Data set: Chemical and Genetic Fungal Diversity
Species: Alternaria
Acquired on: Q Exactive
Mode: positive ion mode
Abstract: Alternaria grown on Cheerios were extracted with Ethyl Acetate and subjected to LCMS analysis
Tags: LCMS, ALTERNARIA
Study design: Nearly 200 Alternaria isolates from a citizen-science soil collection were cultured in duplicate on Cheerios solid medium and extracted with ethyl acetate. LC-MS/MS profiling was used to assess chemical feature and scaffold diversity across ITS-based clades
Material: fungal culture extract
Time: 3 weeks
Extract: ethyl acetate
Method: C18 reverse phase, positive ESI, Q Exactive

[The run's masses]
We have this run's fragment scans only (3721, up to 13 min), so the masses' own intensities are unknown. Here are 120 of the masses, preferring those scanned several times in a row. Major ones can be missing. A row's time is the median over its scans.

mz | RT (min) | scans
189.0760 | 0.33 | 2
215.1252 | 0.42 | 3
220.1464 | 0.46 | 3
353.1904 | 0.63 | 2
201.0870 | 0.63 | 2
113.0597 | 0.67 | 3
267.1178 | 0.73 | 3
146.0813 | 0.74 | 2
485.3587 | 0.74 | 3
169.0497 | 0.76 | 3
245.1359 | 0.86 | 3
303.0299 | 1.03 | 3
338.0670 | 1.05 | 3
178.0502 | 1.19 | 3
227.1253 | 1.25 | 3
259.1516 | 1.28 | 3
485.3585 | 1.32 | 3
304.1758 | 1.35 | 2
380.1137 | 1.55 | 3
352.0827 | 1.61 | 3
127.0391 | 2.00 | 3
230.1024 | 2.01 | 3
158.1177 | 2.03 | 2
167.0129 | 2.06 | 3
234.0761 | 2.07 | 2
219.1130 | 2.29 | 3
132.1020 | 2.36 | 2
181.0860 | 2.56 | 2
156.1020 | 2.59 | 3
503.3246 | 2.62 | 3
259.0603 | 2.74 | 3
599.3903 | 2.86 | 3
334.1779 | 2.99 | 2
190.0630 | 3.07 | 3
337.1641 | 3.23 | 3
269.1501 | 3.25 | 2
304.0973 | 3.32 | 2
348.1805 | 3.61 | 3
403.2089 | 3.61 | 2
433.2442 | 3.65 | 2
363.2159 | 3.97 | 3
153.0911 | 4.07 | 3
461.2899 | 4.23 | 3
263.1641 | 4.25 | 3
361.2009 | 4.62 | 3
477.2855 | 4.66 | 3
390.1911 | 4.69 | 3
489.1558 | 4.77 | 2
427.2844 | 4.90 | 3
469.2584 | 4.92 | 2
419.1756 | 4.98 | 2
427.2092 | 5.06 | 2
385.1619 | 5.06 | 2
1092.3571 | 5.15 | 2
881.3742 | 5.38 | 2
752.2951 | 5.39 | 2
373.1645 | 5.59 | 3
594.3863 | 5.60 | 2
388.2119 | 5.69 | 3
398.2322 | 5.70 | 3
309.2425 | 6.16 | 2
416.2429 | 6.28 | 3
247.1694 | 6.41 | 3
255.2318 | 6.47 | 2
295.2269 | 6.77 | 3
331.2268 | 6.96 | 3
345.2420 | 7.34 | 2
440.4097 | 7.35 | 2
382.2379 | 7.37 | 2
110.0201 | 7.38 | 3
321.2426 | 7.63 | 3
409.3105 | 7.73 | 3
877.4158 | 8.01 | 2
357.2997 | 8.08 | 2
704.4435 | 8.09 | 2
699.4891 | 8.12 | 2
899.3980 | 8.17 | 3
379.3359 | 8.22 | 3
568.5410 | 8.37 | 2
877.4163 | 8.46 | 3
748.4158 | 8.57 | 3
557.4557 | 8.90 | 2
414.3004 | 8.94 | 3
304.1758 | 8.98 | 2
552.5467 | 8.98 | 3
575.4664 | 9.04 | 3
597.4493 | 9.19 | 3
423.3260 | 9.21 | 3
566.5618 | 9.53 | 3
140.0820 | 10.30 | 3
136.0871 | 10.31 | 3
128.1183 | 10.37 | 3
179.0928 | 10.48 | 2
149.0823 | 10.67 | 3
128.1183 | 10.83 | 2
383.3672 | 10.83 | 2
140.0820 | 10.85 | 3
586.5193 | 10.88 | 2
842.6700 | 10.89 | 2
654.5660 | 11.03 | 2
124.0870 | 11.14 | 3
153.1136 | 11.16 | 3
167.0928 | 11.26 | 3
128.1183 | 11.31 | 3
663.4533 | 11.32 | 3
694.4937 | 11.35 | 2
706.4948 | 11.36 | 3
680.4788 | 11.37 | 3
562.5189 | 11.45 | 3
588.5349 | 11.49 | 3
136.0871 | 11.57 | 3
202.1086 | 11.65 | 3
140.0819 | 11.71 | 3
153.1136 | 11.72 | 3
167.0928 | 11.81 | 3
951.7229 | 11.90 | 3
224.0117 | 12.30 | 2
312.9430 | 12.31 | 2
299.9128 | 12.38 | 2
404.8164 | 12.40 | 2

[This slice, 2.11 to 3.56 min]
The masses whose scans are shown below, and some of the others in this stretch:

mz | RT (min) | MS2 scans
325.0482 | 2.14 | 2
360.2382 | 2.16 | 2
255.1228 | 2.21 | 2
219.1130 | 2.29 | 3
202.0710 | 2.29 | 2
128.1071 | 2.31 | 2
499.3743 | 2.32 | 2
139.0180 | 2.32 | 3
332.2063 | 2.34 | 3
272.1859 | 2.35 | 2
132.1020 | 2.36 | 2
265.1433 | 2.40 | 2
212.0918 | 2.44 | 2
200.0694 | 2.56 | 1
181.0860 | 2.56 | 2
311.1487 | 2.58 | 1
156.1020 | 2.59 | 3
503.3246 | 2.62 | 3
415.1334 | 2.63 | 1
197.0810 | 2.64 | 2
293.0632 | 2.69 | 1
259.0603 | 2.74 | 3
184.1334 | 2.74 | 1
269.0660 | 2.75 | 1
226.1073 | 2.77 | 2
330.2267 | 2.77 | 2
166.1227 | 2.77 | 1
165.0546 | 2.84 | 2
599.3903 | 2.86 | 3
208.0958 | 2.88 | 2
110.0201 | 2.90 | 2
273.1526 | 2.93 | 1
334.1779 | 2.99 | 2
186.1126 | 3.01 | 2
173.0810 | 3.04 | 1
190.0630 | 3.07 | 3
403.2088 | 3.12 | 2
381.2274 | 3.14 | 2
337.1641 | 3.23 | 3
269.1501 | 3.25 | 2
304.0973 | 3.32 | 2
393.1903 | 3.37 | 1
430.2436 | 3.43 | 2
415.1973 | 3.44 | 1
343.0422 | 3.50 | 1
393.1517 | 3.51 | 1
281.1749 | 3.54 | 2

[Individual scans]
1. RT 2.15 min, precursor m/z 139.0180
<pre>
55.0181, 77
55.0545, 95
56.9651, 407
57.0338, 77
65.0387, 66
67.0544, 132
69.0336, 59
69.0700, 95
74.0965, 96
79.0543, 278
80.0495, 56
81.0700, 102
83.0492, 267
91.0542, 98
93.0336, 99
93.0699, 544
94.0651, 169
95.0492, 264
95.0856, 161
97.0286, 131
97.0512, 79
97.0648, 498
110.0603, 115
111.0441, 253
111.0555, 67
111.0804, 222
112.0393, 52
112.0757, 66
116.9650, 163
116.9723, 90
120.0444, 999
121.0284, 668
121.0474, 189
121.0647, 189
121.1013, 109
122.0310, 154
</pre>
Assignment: Small ions: 65.0387 C5H5+.

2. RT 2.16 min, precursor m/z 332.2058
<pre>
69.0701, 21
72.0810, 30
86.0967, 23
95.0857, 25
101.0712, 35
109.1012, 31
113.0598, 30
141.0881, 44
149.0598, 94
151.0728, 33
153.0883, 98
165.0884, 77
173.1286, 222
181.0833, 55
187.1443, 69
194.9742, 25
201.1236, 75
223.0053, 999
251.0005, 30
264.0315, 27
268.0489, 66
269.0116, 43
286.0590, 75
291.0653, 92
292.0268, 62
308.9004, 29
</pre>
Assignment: Ion formula probably C16H30NO6+. A better scan would help confirm this. Some main peaks are unassigned, so the spectrum may be mixed.

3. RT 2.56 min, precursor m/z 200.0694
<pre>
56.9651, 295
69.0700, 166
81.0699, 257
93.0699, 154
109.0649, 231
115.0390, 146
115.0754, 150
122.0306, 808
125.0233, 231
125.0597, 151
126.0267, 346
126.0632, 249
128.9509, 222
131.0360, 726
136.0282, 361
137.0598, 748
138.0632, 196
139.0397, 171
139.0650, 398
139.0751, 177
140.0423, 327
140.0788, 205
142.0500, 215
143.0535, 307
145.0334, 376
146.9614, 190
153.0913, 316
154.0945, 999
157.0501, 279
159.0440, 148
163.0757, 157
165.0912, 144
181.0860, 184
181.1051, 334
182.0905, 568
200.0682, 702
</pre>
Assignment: Small ions: 157.0501 C7H9O4+, 137.0598 C8H9O2+, 125.0233 C6H5O3+, 109.0649 C7H9O+, 81.0699 C6H9+.

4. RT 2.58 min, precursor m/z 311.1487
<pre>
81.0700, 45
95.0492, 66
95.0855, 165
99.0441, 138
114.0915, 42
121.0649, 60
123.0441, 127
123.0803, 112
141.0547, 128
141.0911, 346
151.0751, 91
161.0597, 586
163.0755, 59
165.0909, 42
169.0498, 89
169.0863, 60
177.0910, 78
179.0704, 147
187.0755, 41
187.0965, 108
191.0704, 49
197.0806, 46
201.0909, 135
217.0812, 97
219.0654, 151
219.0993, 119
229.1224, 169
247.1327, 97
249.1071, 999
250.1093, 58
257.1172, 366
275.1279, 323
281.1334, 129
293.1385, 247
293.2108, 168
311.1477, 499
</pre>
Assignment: Mass differences fit H2O to 293.1385, 2 H2O to 275.1279, 3 H2O to 257.1172. Peaks explained: 257.1172 C16H17O3+, 161.0597 C10H9O2+, 141.0911 C8H13O2+. Ion C16H23O6+, likely [M+H]+ of C16H22O6; structure open. (p = 0.92)

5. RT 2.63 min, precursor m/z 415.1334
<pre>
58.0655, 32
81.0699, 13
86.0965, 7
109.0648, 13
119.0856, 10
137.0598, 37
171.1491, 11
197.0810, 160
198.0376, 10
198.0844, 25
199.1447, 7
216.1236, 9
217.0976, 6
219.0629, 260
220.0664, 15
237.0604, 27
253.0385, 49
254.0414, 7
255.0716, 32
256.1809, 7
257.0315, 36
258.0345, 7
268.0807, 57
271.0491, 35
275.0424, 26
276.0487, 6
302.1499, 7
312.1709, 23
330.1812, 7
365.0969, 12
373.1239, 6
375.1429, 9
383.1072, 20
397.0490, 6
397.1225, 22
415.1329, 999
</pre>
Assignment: Ion formula C16H20N6NaO6+; adduct and structure open. This ion alone may not settle the call. (p = 0.90)

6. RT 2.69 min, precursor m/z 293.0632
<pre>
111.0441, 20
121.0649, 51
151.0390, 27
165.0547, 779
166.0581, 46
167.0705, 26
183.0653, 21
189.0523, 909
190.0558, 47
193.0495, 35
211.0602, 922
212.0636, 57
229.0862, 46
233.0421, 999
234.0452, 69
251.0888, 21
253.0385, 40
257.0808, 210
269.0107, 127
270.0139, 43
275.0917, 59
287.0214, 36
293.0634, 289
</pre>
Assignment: Ion C12H14NaO7+, likely [M+Na]+ of C12H14O7; structure open. (p = 0.99)

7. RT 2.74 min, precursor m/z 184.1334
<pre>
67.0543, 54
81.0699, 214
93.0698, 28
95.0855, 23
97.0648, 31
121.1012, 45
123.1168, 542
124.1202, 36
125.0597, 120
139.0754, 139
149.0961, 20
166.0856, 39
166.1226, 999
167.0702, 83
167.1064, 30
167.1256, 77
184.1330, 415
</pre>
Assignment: Ion formula C10H18NO2+; adduct and structure open. (p = 1.00)

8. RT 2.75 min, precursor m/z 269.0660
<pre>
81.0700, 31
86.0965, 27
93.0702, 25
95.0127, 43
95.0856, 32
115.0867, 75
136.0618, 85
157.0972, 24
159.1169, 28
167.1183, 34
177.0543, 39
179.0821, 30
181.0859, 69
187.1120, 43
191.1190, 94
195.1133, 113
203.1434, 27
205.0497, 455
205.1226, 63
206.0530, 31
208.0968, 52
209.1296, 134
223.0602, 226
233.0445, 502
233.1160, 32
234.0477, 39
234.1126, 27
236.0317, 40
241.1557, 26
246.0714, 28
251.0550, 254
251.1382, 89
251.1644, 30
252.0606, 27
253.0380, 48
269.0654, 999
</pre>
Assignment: Mass differences fit H2O to 251.0550, 2 H2O to 233.0445, CH2O2 to 223.0602, CH2O2 + H2O to 205.0497. Ion C12H13O7+, likely [M+H]+ of C12H12O7; structure open. (p = 0.78)

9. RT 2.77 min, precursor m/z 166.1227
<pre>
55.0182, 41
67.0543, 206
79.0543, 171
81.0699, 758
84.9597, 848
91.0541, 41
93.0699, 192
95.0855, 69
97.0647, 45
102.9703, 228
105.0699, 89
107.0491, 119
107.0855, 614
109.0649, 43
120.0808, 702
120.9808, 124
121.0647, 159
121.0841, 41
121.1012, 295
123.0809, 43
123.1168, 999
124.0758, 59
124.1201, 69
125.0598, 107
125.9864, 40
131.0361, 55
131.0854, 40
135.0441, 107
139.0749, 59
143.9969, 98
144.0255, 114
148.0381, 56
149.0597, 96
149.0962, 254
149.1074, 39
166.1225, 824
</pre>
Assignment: Ion formula C10H16NO+; adduct and structure open. (p = 0.99)

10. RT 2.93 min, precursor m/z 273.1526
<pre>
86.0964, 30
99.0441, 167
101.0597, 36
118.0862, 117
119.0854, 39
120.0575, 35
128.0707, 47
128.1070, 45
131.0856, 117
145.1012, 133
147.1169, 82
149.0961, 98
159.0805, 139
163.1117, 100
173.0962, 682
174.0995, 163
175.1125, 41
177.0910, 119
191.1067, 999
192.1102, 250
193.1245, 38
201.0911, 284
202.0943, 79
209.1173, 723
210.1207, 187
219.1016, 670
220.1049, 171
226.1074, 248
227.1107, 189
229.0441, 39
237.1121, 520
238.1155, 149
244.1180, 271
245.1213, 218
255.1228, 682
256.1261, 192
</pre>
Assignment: Mass differences fit C2H4 to 245.1213, C2H6O to 227.1107. Ion formula C13H22NO5+; adduct and structure open. What was isolated is the M+1 isotope of that ion. (p = 0.98)

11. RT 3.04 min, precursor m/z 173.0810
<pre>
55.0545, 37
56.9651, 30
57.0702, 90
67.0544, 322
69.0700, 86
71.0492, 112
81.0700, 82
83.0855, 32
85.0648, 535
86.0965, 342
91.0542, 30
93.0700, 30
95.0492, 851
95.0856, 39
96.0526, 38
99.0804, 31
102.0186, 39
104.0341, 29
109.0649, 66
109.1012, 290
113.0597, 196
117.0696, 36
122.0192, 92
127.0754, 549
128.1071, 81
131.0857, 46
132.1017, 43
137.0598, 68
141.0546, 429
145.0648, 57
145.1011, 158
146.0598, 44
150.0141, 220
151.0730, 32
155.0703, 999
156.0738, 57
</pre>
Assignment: Mass differences fit H2O to 155.0703, CH4O to 141.0546, CH2O2 to 127.0754, C2H4O2 to 113.0597. Small ions: 155.0703 C8H11O3+, 141.0546 C7H9O3+, 127.0754 C7H11O2+, 95.0492 C6H7O+, 85.0648 C5H9O+.

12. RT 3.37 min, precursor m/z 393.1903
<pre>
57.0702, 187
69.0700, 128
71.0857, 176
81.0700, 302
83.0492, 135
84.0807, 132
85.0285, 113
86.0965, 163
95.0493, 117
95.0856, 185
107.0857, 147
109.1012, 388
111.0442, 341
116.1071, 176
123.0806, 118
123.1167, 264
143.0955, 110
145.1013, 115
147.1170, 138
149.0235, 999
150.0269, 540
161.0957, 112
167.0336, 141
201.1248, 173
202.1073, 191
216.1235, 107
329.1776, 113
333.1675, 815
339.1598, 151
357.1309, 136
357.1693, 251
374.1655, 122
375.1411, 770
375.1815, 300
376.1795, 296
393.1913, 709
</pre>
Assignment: Mass differences fit 2 H2O to 357.1693, 3 H2O to 339.1598. Small ions: 123.1167 C9H15+, 111.0442 C6H7O2+, 109.1012 C8H13+, 81.0700 C6H9+, 57.0702 C4H9+.

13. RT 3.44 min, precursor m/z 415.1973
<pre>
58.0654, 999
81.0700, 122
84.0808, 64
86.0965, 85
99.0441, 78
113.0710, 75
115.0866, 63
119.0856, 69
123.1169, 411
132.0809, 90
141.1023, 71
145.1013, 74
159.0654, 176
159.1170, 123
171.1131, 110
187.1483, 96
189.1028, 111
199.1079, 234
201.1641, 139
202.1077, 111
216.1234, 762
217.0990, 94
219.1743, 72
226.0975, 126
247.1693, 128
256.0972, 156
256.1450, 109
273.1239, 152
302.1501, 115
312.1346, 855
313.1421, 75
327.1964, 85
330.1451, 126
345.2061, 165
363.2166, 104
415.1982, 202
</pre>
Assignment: Fragment formulas: 312.1346 C17H18N3O3+, 58.0654 C3H8N+. Ion formula probably C21H27N4O5+. (p = 0.78)

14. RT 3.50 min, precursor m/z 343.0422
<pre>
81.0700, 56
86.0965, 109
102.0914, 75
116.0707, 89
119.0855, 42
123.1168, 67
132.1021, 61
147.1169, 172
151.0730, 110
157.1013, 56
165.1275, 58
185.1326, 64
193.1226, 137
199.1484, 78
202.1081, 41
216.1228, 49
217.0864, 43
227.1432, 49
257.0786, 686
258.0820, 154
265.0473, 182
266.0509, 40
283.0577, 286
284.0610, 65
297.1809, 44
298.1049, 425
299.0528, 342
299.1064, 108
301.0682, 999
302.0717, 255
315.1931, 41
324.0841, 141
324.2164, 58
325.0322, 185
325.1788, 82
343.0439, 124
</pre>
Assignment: Mass differences fit H2O to 325.0322, CO2 to 299.0528. Small ions: 132.1021 C6H14NO2+, 123.1168 C9H15+, 116.0707 C5H10NO2+, 102.0914 C5H12NO+, 86.0965 C5H12N+.

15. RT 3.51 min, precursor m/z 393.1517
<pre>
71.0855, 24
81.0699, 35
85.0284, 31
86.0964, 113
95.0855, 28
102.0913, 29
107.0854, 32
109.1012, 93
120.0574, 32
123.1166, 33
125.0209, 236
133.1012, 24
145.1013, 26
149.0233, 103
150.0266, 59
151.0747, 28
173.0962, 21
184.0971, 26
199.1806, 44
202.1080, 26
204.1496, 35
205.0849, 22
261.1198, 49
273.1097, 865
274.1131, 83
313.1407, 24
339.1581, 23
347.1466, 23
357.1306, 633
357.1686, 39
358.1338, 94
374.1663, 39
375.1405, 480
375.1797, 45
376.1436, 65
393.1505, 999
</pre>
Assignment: Mass differences fit H2O to 375.1405, 2 H2O to 357.1306. Small ions: 109.1012 C8H13+, 86.0964 C5H12N+.

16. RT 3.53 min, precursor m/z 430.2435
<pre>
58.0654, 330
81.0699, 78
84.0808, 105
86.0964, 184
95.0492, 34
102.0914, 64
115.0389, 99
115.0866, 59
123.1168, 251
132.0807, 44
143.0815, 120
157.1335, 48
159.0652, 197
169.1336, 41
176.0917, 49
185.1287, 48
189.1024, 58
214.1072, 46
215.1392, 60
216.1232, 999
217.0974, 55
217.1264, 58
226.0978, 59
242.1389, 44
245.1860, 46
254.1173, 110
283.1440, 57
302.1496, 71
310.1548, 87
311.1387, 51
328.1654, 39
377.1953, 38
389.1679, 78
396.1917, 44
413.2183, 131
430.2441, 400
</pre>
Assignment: Mass differences fit NH3 to 413.2183. Fragments: 216.1232 C10H18NO4+, 123.1168 C9H15+, 58.0654 C3H8N+. Ion formula probably C21H36NO8+. (p = 0.59)

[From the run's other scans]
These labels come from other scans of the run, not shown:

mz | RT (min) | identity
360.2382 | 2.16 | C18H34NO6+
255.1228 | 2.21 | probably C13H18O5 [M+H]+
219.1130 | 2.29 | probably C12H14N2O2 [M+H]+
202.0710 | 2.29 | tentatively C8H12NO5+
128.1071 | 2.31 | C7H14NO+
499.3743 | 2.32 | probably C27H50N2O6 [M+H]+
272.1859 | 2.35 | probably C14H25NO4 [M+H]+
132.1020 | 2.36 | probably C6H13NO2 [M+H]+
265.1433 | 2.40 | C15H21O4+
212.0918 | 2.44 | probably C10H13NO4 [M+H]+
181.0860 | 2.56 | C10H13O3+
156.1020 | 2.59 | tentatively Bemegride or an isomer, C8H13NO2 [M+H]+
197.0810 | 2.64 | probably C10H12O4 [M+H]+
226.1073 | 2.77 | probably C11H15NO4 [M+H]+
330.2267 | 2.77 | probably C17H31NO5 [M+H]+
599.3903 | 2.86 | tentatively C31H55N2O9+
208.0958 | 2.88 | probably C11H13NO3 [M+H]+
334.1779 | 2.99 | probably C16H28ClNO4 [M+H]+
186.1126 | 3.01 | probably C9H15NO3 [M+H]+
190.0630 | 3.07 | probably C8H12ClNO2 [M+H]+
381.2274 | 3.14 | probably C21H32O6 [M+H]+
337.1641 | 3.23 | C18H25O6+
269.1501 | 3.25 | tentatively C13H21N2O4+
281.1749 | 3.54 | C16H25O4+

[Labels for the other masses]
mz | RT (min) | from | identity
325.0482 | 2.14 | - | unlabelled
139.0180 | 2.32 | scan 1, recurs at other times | unlabelled (perhaps background, or a peak's tail)
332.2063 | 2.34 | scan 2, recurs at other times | tentatively C16H30NO6+ (the spectrum may be mixed) (perhaps background, or a peak's tail)
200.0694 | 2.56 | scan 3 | unlabelled
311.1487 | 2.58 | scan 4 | probably C16H22O6 [M+H]+
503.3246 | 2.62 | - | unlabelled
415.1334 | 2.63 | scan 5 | probably C16H20N6NaO6+
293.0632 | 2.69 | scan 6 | probably C12H14O7 [M+Na]+
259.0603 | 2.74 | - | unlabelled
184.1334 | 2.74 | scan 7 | C10H18NO2+
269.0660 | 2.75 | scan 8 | probably C12H12O7 [M+H]+
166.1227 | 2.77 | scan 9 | C10H16NO+
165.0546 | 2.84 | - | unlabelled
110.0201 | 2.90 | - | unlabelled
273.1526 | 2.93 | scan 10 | perhaps an isotope peak of C13H22NO5+
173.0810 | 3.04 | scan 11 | unlabelled
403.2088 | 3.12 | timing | probably [M+Na]+ of the molecule that gives 381.2274 (C21H32O6)
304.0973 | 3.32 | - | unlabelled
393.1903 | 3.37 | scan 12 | unlabelled
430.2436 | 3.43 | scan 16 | tentatively C21H36NO8+
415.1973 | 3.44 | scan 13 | tentatively C21H27N4O5+
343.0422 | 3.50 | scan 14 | unlabelled
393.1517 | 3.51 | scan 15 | unlabelled

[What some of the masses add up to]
- At 3.14 min, 2 masses probably come from one molecule, C21H32O6: 381.2274 [M+H]+ and 403.2088 [M+Na]+.